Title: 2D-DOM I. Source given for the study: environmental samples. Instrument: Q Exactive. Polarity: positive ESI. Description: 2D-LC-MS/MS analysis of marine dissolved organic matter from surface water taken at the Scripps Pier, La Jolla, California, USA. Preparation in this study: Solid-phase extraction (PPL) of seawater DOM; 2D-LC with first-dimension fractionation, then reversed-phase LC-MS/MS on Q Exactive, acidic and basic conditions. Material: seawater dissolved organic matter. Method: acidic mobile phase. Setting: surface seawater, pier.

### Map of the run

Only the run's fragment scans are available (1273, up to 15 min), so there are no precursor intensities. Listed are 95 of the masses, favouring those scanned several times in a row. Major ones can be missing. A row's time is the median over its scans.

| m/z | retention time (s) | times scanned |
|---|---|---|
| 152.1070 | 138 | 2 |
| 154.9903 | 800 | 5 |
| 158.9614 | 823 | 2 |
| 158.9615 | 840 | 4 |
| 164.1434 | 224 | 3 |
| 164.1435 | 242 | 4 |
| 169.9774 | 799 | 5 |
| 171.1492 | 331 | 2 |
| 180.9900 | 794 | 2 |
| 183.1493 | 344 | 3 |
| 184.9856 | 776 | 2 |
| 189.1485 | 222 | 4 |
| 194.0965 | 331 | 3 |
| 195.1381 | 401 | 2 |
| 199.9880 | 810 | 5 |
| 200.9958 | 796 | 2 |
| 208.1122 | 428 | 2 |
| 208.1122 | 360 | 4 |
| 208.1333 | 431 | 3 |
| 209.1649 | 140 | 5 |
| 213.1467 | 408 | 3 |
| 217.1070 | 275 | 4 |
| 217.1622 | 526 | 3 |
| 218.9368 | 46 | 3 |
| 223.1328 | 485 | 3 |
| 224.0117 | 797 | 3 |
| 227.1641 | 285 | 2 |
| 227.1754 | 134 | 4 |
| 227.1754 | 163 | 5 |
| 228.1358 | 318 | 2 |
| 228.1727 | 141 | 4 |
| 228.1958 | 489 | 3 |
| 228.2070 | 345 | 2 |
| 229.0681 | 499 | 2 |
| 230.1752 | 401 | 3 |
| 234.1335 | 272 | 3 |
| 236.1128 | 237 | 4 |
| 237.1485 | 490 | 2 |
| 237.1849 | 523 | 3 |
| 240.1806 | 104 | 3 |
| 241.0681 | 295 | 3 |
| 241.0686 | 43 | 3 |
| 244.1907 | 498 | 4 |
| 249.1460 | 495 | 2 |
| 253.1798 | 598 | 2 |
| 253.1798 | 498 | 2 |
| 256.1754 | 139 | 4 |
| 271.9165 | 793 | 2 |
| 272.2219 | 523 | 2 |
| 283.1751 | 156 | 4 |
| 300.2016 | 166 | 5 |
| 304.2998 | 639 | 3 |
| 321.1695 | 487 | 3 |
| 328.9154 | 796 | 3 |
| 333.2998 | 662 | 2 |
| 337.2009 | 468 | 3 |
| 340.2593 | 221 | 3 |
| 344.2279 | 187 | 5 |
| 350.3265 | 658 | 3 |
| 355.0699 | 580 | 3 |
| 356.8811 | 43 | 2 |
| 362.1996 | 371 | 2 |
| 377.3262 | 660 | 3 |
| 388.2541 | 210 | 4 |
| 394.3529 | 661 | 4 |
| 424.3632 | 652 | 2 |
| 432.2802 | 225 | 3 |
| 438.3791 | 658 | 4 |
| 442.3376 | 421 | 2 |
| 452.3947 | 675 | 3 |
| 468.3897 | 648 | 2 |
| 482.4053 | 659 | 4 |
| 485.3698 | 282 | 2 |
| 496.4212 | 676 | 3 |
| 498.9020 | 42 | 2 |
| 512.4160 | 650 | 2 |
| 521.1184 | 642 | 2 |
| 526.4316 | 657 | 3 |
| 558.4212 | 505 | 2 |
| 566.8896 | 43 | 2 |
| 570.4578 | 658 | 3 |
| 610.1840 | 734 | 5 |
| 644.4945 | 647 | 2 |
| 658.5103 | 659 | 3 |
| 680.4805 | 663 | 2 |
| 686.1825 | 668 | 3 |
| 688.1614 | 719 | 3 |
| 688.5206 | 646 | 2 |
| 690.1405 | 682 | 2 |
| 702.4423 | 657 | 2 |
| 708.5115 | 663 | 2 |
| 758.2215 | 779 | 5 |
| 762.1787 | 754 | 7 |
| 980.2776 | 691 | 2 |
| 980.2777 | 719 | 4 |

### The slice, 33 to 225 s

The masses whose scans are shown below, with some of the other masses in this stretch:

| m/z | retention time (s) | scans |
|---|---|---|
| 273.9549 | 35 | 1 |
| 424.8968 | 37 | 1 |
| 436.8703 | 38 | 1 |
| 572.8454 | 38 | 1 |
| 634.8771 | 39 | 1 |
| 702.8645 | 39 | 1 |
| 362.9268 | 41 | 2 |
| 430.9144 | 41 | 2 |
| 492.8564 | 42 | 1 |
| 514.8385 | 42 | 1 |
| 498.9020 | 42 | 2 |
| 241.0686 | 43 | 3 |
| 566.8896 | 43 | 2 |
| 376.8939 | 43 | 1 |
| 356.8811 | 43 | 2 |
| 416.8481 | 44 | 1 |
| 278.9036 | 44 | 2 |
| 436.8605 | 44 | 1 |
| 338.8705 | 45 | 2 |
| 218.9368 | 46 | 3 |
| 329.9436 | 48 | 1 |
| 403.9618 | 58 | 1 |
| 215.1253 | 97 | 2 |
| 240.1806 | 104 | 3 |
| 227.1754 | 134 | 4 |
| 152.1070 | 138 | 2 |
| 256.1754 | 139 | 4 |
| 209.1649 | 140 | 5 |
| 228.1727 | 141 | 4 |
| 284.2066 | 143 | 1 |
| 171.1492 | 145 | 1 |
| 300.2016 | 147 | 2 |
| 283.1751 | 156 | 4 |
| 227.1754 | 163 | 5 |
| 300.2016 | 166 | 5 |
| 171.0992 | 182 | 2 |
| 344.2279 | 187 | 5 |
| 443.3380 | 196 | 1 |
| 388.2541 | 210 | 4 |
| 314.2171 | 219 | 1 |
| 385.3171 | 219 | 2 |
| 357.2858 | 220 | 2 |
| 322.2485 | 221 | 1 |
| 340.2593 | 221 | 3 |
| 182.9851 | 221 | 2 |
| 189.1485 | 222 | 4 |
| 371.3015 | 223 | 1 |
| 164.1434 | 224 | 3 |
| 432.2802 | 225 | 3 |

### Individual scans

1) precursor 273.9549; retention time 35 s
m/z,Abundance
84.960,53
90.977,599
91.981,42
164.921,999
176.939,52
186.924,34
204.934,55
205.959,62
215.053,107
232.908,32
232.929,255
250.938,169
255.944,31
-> Reads as inorganic or metal-containing ion. Estimated probability 0.80.

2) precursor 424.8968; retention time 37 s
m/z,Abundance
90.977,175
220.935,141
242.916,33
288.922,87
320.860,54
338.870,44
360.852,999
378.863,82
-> Reads as inorganic or metal-containing ion. Estimated probability 0.80.

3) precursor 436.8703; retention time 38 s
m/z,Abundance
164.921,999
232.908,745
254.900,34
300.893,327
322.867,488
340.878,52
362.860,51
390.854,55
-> Reads as inorganic or metal-containing ion. Estimated probability 0.80.

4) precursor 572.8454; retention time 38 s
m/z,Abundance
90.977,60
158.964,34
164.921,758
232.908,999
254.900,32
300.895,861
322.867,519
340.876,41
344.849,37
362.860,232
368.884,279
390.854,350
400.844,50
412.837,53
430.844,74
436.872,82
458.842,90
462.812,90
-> Reads as inorganic or metal-containing ion. Estimated probability 0.80.

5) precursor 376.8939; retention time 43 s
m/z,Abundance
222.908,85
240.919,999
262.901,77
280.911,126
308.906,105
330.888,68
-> Reads as inorganic or metal-containing ion. Estimated probability 0.80.

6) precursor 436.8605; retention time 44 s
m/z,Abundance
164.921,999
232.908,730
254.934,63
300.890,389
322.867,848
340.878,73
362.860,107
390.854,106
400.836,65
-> Reads as inorganic or metal-containing ion. Estimated probability 0.80.

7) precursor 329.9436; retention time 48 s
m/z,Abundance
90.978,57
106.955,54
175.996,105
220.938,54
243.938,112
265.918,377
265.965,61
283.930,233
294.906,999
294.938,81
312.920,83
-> Reads as inorganic or metal-containing ion. Estimated probability 0.80.

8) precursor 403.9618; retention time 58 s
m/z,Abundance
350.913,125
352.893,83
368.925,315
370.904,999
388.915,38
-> Reads as inorganic or metal-containing ion. Estimated probability 0.80.

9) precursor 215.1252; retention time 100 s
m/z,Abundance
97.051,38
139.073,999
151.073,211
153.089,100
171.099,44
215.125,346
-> [M+H]+ of C7H14N6O2; a weak lead is 2-N,4-N-bis(methoxymethyl)-1,3,5-triazine-2,4,6-triamine, COCNc1nc(N)nc(NCOC)n1 or something close to it. Estimated probability 0.51.

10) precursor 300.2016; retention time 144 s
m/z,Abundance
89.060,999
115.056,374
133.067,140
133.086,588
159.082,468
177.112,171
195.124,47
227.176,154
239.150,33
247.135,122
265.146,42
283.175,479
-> [M+NH4]+ of C12H26O7, probably Hexaethylene glycol, OCCOCCOCCOCCOCCOCCO. Estimated probability 0.89. Likely class: Organooxygen compounds.
Peaks: m/z 89.060 C4H9O2+ (piece *CCOCCO); m/z 133.086 C6H13O3+ (piece *CCOCCOCCO); m/z 195.124 C8H19O5+ (piece *OCCOCCOCCOCCO); m/z 283.175 C12H27O7+ (NH3 lost)
Possible structures for C12H26O7 [M+NH4]+ (probability): Hexaethylene glycol, OCCOCCOCCOCCOCCOCCO, p=0.89; not listed, p=0.11

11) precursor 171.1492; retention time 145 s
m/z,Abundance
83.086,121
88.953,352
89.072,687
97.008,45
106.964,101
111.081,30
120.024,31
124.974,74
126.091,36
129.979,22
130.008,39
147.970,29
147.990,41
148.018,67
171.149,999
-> Ion C9H19N2O+, likely [M+H]+ of C9H18N2O; structure open. Estimated probability 0.82.
Peaks: m/z 83.086 C6H11+ (C3H8N2O lost); m/z 89.072 C3H9N2O+ (C6H10 lost); m/z 111.081 C7H11O+ (C2H8N2 lost); m/z 126.091 C7H12NO+ (C2H7N lost); m/z 171.149 C9H19N2O+ (precursor)

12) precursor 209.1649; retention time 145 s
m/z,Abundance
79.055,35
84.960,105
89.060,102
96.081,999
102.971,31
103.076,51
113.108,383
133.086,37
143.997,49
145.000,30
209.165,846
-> Tentative composition C12H21N2O+. Estimated probability 0.82.
Peaks: m/z 96.081 C6H10N+ (C6H11NO lost); m/z 113.108 C6H13N2+ (C6H8O lost); m/z 209.165 C12H21N2O+ (precursor)

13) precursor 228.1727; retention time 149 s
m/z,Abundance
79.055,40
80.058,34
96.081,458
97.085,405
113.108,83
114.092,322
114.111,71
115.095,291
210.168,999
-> By mass alone: 114.092 C6H12NO+, 113.108 C6H13N2+, 96.081 C6H10N+. Formula: undetermined. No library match.

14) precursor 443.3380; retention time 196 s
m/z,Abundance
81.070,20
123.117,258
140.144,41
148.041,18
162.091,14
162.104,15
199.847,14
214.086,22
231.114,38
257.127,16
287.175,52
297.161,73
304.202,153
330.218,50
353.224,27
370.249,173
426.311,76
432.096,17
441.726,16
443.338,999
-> Likely CC1(C)CC(NC(=O)c2cccc(C(=O)NC3CC(C)(C)NC(C)(C)C3)c2)CC(C)(C)N1 or a close isomer (C26H42N4O2, [M+H]+). Estimated probability 0.73. Likely class: Benzene and substituted derivatives.
Peaks: m/z 81.070 C6H9+; m/z 123.117 C9H15+; m/z 140.144 C9H18N+; m/z 148.041 C8H6NO2+; m/z 231.114 C13H15N2O2+; m/z 304.202 C17H26N3O2+ (C9H17N lost); m/z 330.218 C19H28N3O2+ (C7H15N lost); m/z 370.249 C22H32N3O2+ (C4H11N lost); m/z 443.338 C26H43N4O2+ (precursor)
Possible structures for C26H42N4O2 [M+H]+ (probability): CC1(C)CC(NC(=O)c2cccc(C(=O)NC3CC(C)(C)NC(C)(C)C3)c2)CC(C)(C)N1, p=0.35; CC1(C)CC(NC(=O)c2ccc(C(=O)NC3CC(C)(C)NC(C)(C)C3)cc2)CC(C)(C)N1, p=0.25; not listed, p=0.40

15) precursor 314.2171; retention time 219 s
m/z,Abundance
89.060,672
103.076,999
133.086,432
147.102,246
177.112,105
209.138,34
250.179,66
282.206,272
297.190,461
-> [M+NH4]+ of C13H28O7, probably hexaethylene glycol monomethyl ether, COCCOCCOCCOCCOCCOCCO. Estimated probability 0.80. Likely class: Organooxygen compounds.
Peaks: m/z 89.060 C4H9O2+; m/z 103.076 C5H11O2+ (piece *CCOCCOC); m/z 133.086 C6H13O3+; m/z 147.102 C7H15O3+ (piece *CCOCCOCCOC)
Possible structures for C13H28O7 [M+NH4]+ (probability): hexaethylene glycol monomethyl ether, COCCOCCOCCOCCOCCOCCO, p=0.80; not listed, p=0.20

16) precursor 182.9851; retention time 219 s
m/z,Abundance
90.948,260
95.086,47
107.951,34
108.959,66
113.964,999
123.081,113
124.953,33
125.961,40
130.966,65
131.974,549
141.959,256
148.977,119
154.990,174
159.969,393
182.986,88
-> Reads as inorganic or metal-containing ion. Estimated probability 0.80.

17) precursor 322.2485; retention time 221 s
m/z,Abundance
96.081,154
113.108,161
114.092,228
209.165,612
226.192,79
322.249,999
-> Tentative composition C18H32N3O2+. Estimated probability 0.83.
Peaks: m/z 96.081 C6H10N+; m/z 113.108 C6H13N2+; m/z 114.092 C6H12NO+; m/z 209.165 C12H21N2O+ (C6H11NO lost); m/z 226.192 C12H24N3O+ (C6H8O lost); m/z 322.249 C18H32N3O2+ (precursor)

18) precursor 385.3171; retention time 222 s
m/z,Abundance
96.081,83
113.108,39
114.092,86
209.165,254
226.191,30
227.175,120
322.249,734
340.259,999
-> Neutral losses: C2H7N to 340.259. Ranked ion formulas (unconfirmed): C20H41N4O3+ 0.74. If right, neutral C20H40N4O3, [M+H]+. Assuming C20H41N4O3+: fragment formulas: 340.259 C18H34N3O3+, 322.249 C18H32N3O2+, 227.175 C12H23N2O2+, 209.165 C12H21N2O+, 114.092 C6H12NO+, 96.081 C6H10N+. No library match.

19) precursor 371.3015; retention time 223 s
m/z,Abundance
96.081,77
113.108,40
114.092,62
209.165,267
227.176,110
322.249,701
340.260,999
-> Neutral losses: CH5N to 340.260. Ranked ion formulas (unconfirmed): C19H39N4O3+ 0.76. If right, neutral C19H38N4O3, [M+H]+. Assuming C19H39N4O3+: assigned product ions: 340.260 C18H34N3O3+, 322.249 C18H32N3O2+, 227.176 C12H23N2O2+, 209.165 C12H21N2O+, 114.092 C6H12NO+, 96.081 C6H10N+. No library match.

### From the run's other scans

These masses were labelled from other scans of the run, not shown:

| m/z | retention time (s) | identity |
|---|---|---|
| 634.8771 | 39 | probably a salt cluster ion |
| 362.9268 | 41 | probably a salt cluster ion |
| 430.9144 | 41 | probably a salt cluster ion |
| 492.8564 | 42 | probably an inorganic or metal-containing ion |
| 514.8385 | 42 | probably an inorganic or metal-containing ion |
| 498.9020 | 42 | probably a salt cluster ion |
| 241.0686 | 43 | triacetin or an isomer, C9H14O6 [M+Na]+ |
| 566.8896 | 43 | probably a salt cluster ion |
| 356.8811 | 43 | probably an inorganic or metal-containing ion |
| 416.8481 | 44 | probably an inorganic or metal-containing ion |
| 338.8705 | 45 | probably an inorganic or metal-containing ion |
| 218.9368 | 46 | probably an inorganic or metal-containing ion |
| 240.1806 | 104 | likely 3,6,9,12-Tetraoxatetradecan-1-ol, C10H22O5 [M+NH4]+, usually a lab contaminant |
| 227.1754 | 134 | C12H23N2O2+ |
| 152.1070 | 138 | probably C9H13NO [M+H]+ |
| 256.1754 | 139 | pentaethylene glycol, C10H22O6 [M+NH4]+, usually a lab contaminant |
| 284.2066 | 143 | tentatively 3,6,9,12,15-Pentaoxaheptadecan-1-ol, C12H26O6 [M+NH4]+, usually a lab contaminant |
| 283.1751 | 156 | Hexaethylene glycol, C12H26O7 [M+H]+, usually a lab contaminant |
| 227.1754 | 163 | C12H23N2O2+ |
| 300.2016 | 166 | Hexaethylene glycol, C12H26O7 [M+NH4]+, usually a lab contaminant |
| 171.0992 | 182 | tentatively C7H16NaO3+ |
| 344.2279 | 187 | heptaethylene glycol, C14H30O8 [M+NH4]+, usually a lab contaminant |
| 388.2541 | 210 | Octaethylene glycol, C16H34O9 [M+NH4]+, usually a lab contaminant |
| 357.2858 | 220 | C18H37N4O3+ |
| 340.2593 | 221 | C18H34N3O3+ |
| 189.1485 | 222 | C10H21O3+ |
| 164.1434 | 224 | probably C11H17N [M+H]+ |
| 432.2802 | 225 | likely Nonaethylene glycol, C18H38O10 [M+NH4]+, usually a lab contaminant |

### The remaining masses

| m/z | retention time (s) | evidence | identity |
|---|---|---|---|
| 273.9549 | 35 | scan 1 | probably an inorganic or metal-containing ion |
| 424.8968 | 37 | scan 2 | probably an inorganic or metal-containing ion |
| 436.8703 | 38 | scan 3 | probably an inorganic or metal-containing ion |
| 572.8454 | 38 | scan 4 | probably an inorganic or metal-containing ion |
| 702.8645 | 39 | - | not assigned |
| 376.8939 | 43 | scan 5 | probably an inorganic or metal-containing ion |
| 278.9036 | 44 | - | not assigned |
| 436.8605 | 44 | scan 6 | probably an inorganic or metal-containing ion |
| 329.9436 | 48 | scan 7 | probably an inorganic or metal-containing ion |
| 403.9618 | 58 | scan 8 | probably an inorganic or metal-containing ion |
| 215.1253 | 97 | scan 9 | tentatively 2-N,4-N-bis(methoxymethyl)-1,3,5-triazine-2,4,6-triamine or an isomer, C7H14N6O2 [M+H]+, usually a lab contaminant |
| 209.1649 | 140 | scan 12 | tentatively C12H21N2O+ |
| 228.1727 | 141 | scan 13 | not assigned |
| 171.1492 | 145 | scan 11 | probably C9H18N2O [M+H]+ |
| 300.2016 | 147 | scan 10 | likely Hexaethylene glycol, C12H26O7 [M+NH4]+, usually a lab contaminant |
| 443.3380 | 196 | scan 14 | likely CC1(C)CC(NC(=O)c2cccc(C(=O)NC3CC(C)(C)NC(C)(C)C3)c2)CC(C)(C)N1 or an isomer, C26H42N4O2 [M+H]+, usually a lab contaminant |
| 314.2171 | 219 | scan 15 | likely hexaethylene glycol monomethyl ether, C13H28O7 [M+NH4]+, usually a lab contaminant |
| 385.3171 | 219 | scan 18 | not assigned |
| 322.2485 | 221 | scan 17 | tentatively C18H32N3O2+ |
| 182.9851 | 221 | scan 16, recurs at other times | probably an inorganic or metal-containing ion (perhaps background, or a peak's tail) |
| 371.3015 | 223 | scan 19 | not assigned |